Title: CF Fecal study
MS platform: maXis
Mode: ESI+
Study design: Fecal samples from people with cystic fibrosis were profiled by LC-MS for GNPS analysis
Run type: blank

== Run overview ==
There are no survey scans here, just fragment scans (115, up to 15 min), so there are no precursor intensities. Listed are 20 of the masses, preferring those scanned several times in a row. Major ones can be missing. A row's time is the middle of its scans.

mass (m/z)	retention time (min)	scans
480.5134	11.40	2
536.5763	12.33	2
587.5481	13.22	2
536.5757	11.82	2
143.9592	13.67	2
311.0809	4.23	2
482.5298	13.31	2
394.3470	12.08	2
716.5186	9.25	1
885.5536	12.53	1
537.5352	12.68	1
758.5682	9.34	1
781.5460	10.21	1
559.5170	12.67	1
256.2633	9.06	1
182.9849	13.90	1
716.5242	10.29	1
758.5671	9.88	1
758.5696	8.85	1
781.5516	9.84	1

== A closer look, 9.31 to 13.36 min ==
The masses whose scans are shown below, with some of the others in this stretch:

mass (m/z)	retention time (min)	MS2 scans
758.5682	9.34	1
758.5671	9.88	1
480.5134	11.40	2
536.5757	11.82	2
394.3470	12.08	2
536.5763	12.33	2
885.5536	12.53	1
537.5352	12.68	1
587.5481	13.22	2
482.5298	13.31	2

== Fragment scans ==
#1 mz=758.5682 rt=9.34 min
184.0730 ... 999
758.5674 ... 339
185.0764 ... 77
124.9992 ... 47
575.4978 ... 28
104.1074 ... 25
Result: Lipid: PC 34:2 (C42H80NO8P, [M+H]+). Sum composition; the individual chains are not resolved.
Annotated peaks: m/z 124.9992 C2H6O4P+; m/z 184.0730 C5H15NO4P+; m/z 758.5674 C42H81NO8P+ precursor

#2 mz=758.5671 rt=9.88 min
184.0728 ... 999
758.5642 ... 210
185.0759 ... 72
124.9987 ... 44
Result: Lipid PC 34:2 (C42H80NO8P, [M+H]+); chains and positions are not fixed. Confidence 0.97.
Annotated peaks: m/z 124.9987 C2H6O4P+; m/z 184.0728 C5H15NO4P+; m/z 758.5642 C42H81NO8P+ precursor

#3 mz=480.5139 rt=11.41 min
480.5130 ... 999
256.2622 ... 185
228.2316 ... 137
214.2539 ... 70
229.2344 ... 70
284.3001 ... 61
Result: Ion formula C32H66NO+; adduct and structure open. Confidence 0.98.
Annotated peaks: m/z 214.2539 C14H32N+; m/z 228.2316 C14H30NO+; m/z 256.2622 C16H34NO+; m/z 480.5130 C32H66NO+ precursor
Chance of each structure for C32H65NO [M+H]+: N-tetradecyloctadecanamide, CCCCCCCCCCCCCCCCCC(=O)NCCCCCCCCCCCCCC (35%); N-hexadecylhexadecanamide, CCCCCCCCCCCCCCCCNC(=O)CCCCCCCCCCCCCCC (20%); N-octadecyltetradecanamide, CCCCCCCCCCCCCCCCCCNC(=O)CCCCCCCCCCCCC (9%); 16-methyl-N-tetradecylheptadecanamide, CCCCCCCCCCCCCCNC(=O)CCCCCCCCCCCCCCC(C)C (9%); not listed (27%)

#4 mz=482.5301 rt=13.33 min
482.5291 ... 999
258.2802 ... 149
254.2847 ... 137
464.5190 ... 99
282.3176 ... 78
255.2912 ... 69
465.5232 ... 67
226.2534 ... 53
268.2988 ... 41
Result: C32H68NO+; most likely C32H67NO as [M+H]+. No structure assigned. Confidence 0.77.
Annotated peaks: m/z 226.2534 C15H32N+; m/z 254.2847 C17H36N+; m/z 258.2802 C16H36NO+; m/z 268.2988 C18H38N+; m/z 464.5190 C32H66N+ (H2O lost); m/z 482.5291 C32H68NO+ precursor
Chance of each structure for C32H67NO [M+H]+: N-hexadecylhexadecan-1-amine oxide, CCCCCCCCCCCCCCCC[NH+]([O-])CCCCCCCCCCCCCCCC (43%); not listed (57%)

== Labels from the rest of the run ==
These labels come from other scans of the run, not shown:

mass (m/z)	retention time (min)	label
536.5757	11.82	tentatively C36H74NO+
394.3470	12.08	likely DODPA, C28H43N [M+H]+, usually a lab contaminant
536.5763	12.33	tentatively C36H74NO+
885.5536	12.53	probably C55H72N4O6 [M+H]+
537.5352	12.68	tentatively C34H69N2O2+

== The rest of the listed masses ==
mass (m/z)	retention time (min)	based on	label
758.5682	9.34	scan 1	PC 34:2, C42H80NO8P [M+H]+
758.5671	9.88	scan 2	PC 34:2, C42H80NO8P [M+H]+
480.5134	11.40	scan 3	C32H66NO+
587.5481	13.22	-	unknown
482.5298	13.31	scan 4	probably C32H67NO [M+H]+